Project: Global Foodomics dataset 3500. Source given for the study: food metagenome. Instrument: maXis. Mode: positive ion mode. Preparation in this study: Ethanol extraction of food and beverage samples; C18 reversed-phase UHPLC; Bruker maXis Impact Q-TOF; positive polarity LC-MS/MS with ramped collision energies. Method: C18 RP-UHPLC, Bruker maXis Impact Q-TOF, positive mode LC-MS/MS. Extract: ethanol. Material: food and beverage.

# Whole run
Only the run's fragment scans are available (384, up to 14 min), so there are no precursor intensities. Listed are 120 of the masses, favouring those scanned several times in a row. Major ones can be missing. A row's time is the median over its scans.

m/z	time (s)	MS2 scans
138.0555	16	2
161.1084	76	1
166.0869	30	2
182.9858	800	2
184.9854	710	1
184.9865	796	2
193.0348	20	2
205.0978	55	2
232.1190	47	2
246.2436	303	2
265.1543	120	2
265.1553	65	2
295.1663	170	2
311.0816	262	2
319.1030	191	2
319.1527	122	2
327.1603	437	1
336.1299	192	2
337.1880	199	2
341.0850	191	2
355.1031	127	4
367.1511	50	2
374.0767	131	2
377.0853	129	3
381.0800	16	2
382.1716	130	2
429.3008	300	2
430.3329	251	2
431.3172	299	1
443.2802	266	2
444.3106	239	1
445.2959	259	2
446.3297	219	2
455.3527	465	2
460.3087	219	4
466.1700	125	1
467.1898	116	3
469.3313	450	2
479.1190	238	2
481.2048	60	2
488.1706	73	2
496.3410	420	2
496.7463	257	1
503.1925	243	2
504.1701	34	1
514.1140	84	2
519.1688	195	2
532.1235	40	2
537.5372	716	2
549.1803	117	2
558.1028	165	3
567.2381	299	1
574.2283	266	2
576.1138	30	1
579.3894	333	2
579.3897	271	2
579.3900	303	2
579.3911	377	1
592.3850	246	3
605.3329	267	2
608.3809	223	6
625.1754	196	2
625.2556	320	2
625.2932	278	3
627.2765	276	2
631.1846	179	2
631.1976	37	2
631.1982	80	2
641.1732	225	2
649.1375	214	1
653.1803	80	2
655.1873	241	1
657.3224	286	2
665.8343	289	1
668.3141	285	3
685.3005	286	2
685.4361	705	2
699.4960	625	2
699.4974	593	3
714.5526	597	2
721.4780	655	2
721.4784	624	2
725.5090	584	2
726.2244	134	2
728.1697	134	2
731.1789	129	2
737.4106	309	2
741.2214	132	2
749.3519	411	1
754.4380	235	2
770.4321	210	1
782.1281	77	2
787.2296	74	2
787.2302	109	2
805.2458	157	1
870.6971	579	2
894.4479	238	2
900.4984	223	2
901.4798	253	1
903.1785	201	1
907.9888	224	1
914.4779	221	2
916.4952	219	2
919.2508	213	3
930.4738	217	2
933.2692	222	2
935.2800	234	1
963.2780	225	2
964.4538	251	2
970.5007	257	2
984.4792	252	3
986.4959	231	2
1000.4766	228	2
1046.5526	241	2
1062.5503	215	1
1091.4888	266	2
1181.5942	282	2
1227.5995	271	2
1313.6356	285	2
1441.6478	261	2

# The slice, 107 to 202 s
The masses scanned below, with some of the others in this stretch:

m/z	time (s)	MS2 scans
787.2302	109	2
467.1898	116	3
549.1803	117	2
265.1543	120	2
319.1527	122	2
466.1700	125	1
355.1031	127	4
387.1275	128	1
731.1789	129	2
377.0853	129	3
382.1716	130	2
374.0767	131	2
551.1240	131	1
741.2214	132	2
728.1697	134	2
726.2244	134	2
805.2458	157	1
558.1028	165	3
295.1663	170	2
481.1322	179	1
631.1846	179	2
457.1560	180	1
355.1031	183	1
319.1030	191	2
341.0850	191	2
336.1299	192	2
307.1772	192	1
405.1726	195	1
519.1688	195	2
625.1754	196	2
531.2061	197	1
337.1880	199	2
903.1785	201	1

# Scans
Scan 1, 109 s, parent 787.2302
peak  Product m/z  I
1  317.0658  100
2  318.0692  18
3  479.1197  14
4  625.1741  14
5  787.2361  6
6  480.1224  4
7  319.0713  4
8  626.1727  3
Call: The ion is C34H43O21+. Likely class: Flavonoids.
Assigned peaks:
317.0658 C16H13O7+
479.1197 C22H23O12+
787.2361 precursor
Candidates, with the chance of each:
0.12 COc1cc(-c2oc3cc(OC4OC(COC5OC(C)C(O)C(O)C5O)C(O)C(O)C4O)cc(O)c3c(=O)c2OC2OC(CO)C(O)C(O)C2O)ccc1O as [M+H]+
0.08 COc1cc(-c2oc3cc(OC4OC(CO)C(O)C(O)C4O)cc(O)c3c(=O)c2OC2OC(COC3OC(C)C(O)C(O)C3O)C(O)C(O)C2O)ccc1O as [M+H]+
0.07 COc1ccc(-c2oc3cc(OC4OC(CO)C(O)C(O)C4O)cc(O)c3c(=O)c2OC2OC(COC3OC(C)C(O)C(O)C3O)C(O)C(O)C2O)cc1O as [M+H]+
0.07 COc1cc(-c2[o+]c3cc(O)cc(OC4OC(CO)C(O)C(O)C4O)c3cc2OC2OC(COC3OC(C)C(O)C(O)C3O)C(O)C(O)C2O)cc(O)c1O as [M]+
0.66 not listed

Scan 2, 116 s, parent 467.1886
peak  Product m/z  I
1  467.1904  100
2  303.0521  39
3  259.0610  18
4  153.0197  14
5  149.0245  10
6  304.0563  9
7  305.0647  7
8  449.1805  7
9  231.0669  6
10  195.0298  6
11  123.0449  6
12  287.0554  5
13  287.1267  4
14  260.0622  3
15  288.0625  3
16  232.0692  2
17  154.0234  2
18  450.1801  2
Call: Best ion formula, uncertain: C21H32NaO10+. This scan alone may not settle the call.

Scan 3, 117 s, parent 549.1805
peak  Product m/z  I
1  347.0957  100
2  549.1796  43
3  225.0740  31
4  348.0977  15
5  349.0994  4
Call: Likely formula C21H34O15 ([M+Na]+, ion C21H34NaO15+).
Assigned peaks:
225.0740 C9H14NaO5+
347.0957 C12H20NaO10+
549.1796 precursor

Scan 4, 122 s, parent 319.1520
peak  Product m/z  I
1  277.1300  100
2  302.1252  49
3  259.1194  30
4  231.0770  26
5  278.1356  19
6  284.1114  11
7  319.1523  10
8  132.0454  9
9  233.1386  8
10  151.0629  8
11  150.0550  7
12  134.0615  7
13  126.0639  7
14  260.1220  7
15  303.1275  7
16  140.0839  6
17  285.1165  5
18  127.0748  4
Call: Best ion formula, uncertain: C14H19N6O3+.
Assigned peaks:
132.0454 C8H6NO+
134.0615 C8H8NO+
150.0550 C8H8NO2+
151.0629 C6H7N4O+
231.0770 C12H11N2O3+ loss of C2H8N4
259.1194 C13H15N4O2+ loss of CH4N2O
277.1300 C13H17N4O3+ loss of CH2N2
302.1252 C14H16N5O3+ loss of NH3
319.1523 precursor

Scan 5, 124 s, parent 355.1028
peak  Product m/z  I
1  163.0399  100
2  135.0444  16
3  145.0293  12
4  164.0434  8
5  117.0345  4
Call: [M+H]+, C16H18O9, O=C(C=Cc1ccc(O)c(O)c1)OC1CC(O)(C(=O)O)CC(O)C1O, Chlorogenic Acid [level 2] Could also be Cryptochlorogenic acid (O=C(C=Cc1ccc(O)c(O)c1)OC1C(O)CC(O)(C(=O)O)CC1O). Class: Organic oxygen compounds / Organooxygen compounds.
Assigned peaks:
117.0345 C8H5O+
135.0444 C8H7O2+
145.0293 C9H5O2+
163.0399 C9H7O3+

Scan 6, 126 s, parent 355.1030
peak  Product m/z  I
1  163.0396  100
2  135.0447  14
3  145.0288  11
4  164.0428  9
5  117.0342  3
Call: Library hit: Chlorogenic Acid; C16H18O9; [M+H]+; O=C(C=Cc1ccc(O)c(O)c1)OC1CC(O)(C(=O)O)CC(O)C1O. Could also be Cryptochlorogenic acid (O=C(C=Cc1ccc(O)c(O)c1)OC1C(O)CC(O)(C(=O)O)CC1O). Belongs to Organic oxygen compounds / Organooxygen compounds.
Assigned peaks:
117.0342 C8H5O+
135.0447 C8H7O2+
145.0288 C9H5O2+
163.0396 C9H7O3+

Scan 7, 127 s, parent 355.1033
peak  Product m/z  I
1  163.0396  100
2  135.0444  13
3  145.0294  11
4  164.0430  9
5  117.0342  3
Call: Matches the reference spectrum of Chlorogenic Acid. Formula C16H18O9, ion [M+H]+, structure O=C(C=Cc1ccc(O)c(O)c1)OC1CC(O)(C(=O)O)CC(O)C1O. Could also be Cryptochlorogenic acid (O=C(C=Cc1ccc(O)c(O)c1)OC1C(O)CC(O)(C(=O)O)CC1O). Belongs to Organooxygen compounds.
Assigned peaks:
117.0342 C8H5O+
135.0444 C8H7O2+
145.0294 C9H5O2+
163.0396 C9H7O3+

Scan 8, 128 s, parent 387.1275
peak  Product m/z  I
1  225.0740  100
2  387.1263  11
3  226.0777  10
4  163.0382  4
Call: Best ion formula, uncertain: C15H24NaO10+.
Assigned peaks:
225.0740 C9H14NaO5+
387.1263 precursor

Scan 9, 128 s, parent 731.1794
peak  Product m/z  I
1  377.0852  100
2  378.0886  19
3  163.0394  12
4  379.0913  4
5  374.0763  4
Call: Elutes with scan 5, and the two masses fit one molecule, C16H18O9, as [M+H]+ there and [2M+Na]+ here. The ion is then C32H36NaO18+.
Assigned peaks:
163.0394 C9H7O3+
377.0852 C16H18NaO9+

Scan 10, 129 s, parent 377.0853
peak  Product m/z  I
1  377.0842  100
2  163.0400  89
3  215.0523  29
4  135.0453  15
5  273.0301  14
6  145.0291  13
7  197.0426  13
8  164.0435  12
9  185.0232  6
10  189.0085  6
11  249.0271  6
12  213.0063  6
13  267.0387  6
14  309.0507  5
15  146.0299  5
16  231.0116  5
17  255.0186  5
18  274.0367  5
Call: Elutes with scan 5, and together they fit one molecule, C16H18O9, as [M+H]+ there and [M+Na]+ here. Chlorogenic Acid, O=C(C=Cc1ccc(O)c(O)c1)OC1CC(O)(C(=O)O)CC(O)C1O or a close isomer (C16H18O9, [M+Na]+).
Assigned peaks:
135.0453 C8H7O2+
145.0291 C9H5O2+
163.0400 C9H7O3+
197.0426 C7H10NaO5+
231.0116 C6H8NaO8+
377.0842 precursor
Candidates for C16H18O9 [M+Na]+, with the chance of each:
0.43 Chlorogenic Acid, O=C(C=Cc1ccc(O)c(O)c1)OC1CC(O)(C(=O)O)CC(O)C1O
0.13 Cryptochlorogenic acid, O=C(C=Cc1ccc(O)c(O)c1)OC1C(O)CC(O)(C(=O)O)CC1O
0.05 1-Caffeoylquinic acid, O=C(C=Cc1ccc(O)c(O)c1)OC1(C(=O)O)CC(O)C(O)C(O)C1
0.39 not listed

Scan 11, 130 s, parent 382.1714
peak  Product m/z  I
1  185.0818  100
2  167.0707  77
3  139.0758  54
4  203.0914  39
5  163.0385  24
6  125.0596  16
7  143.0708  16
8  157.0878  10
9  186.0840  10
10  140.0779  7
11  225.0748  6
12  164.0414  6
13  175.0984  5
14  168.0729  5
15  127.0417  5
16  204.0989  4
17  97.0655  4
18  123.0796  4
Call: Likely formula C15H24O10 ([M+NH4]+, ion C15H28NO10+).
Assigned peaks:
97.0655 C6H9O+
125.0596 C7H9O2+
139.0758 C8H11O2+
143.0708 C7H11O3+
167.0707 C9H11O3+
175.0984 C8H15O4+
185.0818 C9H13O4+
203.0914 C9H15O5+

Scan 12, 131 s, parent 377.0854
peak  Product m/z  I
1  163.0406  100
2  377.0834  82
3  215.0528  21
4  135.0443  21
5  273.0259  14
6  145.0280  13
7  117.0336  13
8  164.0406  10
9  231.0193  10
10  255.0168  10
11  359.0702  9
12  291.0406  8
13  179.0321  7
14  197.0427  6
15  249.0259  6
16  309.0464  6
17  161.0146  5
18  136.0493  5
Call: Appears at about the same time as scan 5, and the two masses fit one molecule, C16H18O9, as [M+H]+ there and [M+Na]+ here. Without that clue: Candidate ion formulas, none certain: C14H21N2O6S2+, score 0.16. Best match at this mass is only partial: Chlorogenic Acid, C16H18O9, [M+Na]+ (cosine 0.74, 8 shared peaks).

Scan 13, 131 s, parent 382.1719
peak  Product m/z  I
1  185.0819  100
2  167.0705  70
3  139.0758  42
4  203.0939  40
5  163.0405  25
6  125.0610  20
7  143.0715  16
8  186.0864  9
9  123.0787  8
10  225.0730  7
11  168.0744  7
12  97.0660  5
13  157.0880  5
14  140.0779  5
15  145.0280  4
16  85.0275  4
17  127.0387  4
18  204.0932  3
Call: Likely formula C15H24O10 ([M+NH4]+, ion C15H28NO10+).
Assigned peaks:
97.0660 C6H9O+
125.0610 C7H9O2+
139.0758 C8H11O2+
143.0715 C7H11O3+
163.0405 C9H7O3+
167.0705 C9H11O3+
185.0819 C9H13O4+

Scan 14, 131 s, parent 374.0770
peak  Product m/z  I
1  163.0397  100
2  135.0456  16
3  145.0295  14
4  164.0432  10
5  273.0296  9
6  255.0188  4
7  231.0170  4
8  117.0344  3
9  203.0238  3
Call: Unassigned.

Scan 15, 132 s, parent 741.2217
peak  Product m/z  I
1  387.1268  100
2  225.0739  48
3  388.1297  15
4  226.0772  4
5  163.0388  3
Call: Not annotated.

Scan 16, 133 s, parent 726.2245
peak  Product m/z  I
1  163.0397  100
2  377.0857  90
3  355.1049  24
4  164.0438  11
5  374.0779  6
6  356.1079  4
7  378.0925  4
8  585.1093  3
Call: Best ion formula, uncertain: C32H40NO18+. This ion alone may not settle the call.
Assigned peaks:
163.0397 C9H7O3+
355.1049 C16H19O9+

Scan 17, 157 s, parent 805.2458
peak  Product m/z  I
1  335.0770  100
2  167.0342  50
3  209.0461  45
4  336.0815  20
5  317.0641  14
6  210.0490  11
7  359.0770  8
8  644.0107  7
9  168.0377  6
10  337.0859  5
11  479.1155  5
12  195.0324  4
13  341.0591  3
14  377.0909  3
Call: Likely formula C34H44O22 ([M+H]+, ion C34H45O22+). Likely class: Flavonoids.
Assigned peaks:
167.0342 C8H7O4+
209.0461 C10H9O5+
335.0770 C16H15O8+
359.0770 C18H15O8+

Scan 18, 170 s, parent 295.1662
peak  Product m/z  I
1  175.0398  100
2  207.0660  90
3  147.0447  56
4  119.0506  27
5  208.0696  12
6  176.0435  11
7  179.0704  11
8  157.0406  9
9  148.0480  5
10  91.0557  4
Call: The ion is C15H23N2O4+.
Assigned peaks:
91.0557 C7H7+
119.0506 C8H7O+
147.0447 C9H7O2+
157.0406 C9H5N2O+
179.0704 C10H11O3+
207.0660 C11H11O4+ loss of C4H12N2

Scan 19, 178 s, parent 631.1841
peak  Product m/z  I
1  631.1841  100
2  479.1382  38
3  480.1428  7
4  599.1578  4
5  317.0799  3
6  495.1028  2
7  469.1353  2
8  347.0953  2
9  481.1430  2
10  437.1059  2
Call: Likely formula C25H36O17 ([M+Na]+, ion C25H36NaO17+).
Assigned peaks:
347.0953 C12H20NaO10+
437.1059 C18H22NaO11+
469.1353 C19H26NaO12+
479.1382 C17H28NaO14+
495.1028 C18H23O16+
631.1841 precursor

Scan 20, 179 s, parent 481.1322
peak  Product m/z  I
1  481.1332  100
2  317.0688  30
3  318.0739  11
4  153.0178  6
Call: The ion is C20H26NaO12+. This scan alone may not settle the call.

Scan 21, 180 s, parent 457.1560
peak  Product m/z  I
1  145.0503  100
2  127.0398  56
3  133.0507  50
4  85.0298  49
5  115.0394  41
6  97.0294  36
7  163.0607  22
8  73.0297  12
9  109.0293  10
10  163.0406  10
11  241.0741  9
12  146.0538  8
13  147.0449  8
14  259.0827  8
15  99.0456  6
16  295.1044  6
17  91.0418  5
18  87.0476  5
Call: The ion is C17H29O14+. Likely class: Organooxygen compounds.
Assigned peaks:
73.0297 C3H5O2+
85.0298 C4H5O2+
97.0294 C5H5O2+
109.0293 C6H5O2+
115.0394 C5H7O3+
127.0398 C6H7O3+
133.0507 C5H9O4+
145.0503 C6H9O4+
147.0449 C9H7O2+
163.0406 C9H7O3+
163.0607 C6H11O5+
259.0827 C11H15O7+
295.1044 C11H19O9+

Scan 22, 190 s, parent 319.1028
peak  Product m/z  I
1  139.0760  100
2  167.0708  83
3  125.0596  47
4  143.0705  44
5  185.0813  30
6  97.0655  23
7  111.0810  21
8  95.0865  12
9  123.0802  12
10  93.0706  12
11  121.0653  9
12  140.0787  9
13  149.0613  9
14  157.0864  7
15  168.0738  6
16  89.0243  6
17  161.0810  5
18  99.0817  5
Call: Losses from the precursor: C6H8O6 to 143.0705. Candidate ion formulas, none certain: C13H19O9+, score 0.89. Top candidate: [M+H]+ of C13H18O9. Under C13H19O9+: peaks explained: 185.0813 C9H13O4+, 167.0708 C9H11O3+, 161.0810 C7H13O4+, 157.0864 C8H13O3+, 149.0613 C9H9O2+, 143.0705 C7H11O3+, 139.0760 C8H11O2+, 125.0596 C7H9O2+, 123.0802 C8H11O+, 121.0653 C8H9O+, 111.0810 C7H11O+, 99.0817 C6H11O+, 97.0655 C6H9O+, 95.0865 C7H11+, 93.0706 C7H9+, 89.0243 C3H5O3+.

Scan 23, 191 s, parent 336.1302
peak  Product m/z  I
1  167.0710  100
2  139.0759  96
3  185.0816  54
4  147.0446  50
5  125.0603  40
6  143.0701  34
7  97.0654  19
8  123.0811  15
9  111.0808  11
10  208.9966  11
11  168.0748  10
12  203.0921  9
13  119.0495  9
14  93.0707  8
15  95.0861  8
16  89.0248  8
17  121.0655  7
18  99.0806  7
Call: Candidate ion formulas, none certain: C13H22NO9+, score 0.89. Under C13H22NO9+: fragment formulas: 203.0921 C9H15O5+, 185.0816 C9H13O4+, 167.0710 C9H11O3+, 147.0446 C9H7O2+, 143.0701 C7H11O3+, 139.0759 C8H11O2+, 125.0603 C7H9O2+, 123.0811 C8H11O+, 121.0655 C8H9O+, 119.0495 C8H7O+, 111.0808 C7H11O+, 99.0806 C6H11O+, 97.0654 C6H9O+, 95.0861 C7H11+, 93.0707 C7H9+, 89.0248 C3H5O3+.

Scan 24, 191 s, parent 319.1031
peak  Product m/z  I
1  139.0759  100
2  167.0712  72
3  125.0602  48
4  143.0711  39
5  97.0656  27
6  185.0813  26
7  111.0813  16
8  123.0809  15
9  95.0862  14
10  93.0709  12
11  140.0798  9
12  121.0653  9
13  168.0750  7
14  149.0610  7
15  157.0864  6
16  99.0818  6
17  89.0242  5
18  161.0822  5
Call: C13H19O9+ fits the precursor's mass; [M+H]+ of C13H18O9. Structure not assigned.
Assigned peaks:
89.0242 C3H5O3+
93.0709 C7H9+
95.0862 C7H11+
97.0656 C6H9O+
99.0818 C6H11O+
111.0813 C7H11O+
121.0653 C8H9O+
123.0809 C8H11O+
125.0602 C7H9O2+
139.0759 C8H11O2+
143.0711 C7H11O3+
149.0610 C9H9O2+
157.0864 C8H13O3+
161.0822 C7H13O4+
167.0712 C9H11O3+
185.0813 C9H13O4+

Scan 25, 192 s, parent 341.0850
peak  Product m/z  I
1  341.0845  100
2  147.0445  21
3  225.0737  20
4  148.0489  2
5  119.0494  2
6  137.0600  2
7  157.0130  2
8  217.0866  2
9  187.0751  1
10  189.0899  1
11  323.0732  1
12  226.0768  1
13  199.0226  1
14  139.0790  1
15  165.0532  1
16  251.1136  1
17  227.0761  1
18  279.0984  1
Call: Appears at about the same time as scan 24, and together they fit one molecule, C13H18O9, as [M+H]+ there and [M+Na]+ here. The ion is then C13H18NaO9+.
Assigned peaks:
119.0494 C8H7O+
137.0600 C8H9O2+
147.0445 C9H7O2+
157.0130 C6H5O5+
165.0532 C7H10NaO3+
189.0899 C10H14NaO2+
199.0226 C6H8NaO6+
225.0737 C9H14NaO5+
341.0845 precursor

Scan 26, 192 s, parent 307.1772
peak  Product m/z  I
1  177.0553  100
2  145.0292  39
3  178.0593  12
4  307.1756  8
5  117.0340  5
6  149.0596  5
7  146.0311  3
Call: Neutral formula C15H22N4O3 ([M+H]+); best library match Feruloyl agmatine, SMILES COc1cc(C=CC(=O)NCCCCN=C(N)N)ccc1O. Regioisomers cannot be ruled out by MS2. Compound class: Cinnamic acids and derivatives.
Assigned peaks:
117.0340 C8H5O+
145.0292 C9H5O2+
149.0596 C9H9O2+ from *C=Cc1ccc(O)c(OC)c1
177.0553 C10H9O3+ feruloyl acylium
307.1756 precursor

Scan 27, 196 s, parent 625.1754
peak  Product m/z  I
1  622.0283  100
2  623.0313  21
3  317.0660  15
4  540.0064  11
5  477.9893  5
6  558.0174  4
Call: The ion is C28H33O16+. Some main peaks are unassigned, so the spectrum may be mixed.

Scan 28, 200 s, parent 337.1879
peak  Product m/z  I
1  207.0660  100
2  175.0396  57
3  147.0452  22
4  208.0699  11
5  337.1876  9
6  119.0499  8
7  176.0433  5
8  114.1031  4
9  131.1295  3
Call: [M+H]+ of C16H24N4O4; best candidate, uncertain: Sinapoylagmatine, COc1cc(C=CC(=O)NCCCCN=C(N)N)cc(OC)c1O. Likely class: Cinnamic acids and derivatives.
Assigned peaks:
119.0499 C8H7O+
147.0452 C9H7O2+
175.0396 C10H7O3+
207.0660 C11H11O4+
337.1876 precursor
Candidates for C16H24N4O4 [M+H]+, with the chance of each:
0.66 Sinapoylagmatine, COc1cc(C=CC(=O)NCCCCN=C(N)N)cc(OC)c1O
0.34 not listed

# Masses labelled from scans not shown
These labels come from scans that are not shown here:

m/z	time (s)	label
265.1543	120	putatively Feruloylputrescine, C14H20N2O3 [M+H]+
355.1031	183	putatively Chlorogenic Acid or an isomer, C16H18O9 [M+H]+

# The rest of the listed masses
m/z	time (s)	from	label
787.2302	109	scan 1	C34H43O21+
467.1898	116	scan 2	tentatively C21H32NaO10+
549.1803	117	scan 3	probably C21H34O15 [M+Na]+
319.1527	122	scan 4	tentatively C14H19N6O3+
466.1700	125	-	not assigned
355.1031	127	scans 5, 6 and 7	putatively Chlorogenic Acid or an isomer, C16H18O9 [M+H]+
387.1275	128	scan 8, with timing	probably [M+Na]+ of the molecule that gives 382.1716 (C15H24O10)
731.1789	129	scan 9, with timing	probably [2M+Na]+ of the molecule that gives 355.1031 (putatively Chlorogenic Acid or an isomer)
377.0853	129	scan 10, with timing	probably [M+Na]+ of the molecule that gives 355.1031 (putatively Chlorogenic Acid or an isomer)
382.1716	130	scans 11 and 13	probably C15H24O10 [M+NH4]+
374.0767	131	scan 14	not assigned
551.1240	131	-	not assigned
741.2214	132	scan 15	not assigned
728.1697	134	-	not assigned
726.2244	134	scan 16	tentatively C32H40NO18+
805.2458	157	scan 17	probably C34H44O22 [M+H]+
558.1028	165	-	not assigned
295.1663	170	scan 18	C15H23N2O4+
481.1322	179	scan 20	probably C20H26NaO12+
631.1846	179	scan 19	probably C25H36O17 [M+Na]+
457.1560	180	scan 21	C17H29O14+
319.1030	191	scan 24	probably C13H18O9 [M+H]+
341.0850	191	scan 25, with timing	probably [M+Na]+ of the molecule that gives 319.1030 (C13H18O9)
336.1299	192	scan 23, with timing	probably [M+NH4]+ of the molecule that gives 319.1030 (C13H18O9)
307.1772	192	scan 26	putatively Feruloyl agmatine, C15H22N4O3 [M+H]+
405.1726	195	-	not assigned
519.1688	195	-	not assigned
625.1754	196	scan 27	probably C28H33O16+ (the spectrum may be mixed)
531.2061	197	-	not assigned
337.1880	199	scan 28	tentatively Sinapoylagmatine, C16H24N4O4 [M+H]+
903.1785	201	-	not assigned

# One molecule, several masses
- At 127 s, 3 masses probably come from one molecule, putatively Chlorogenic Acid or an isomer (C16H18O9): 355.1031 [M+H]+, 377.0853 [M+Na]+ and 731.1789 [2M+Na]+.
- At 130 s, 2 masses probably come from one molecule, C15H24O10: 382.1716 [M+NH4]+ and 387.1275 [M+Na]+.
- At 191 s, 3 masses probably come from one molecule, C13H18O9: 319.1030 [M+H]+, 341.0850 [M+Na]+ and 336.1299 [M+NH4]+.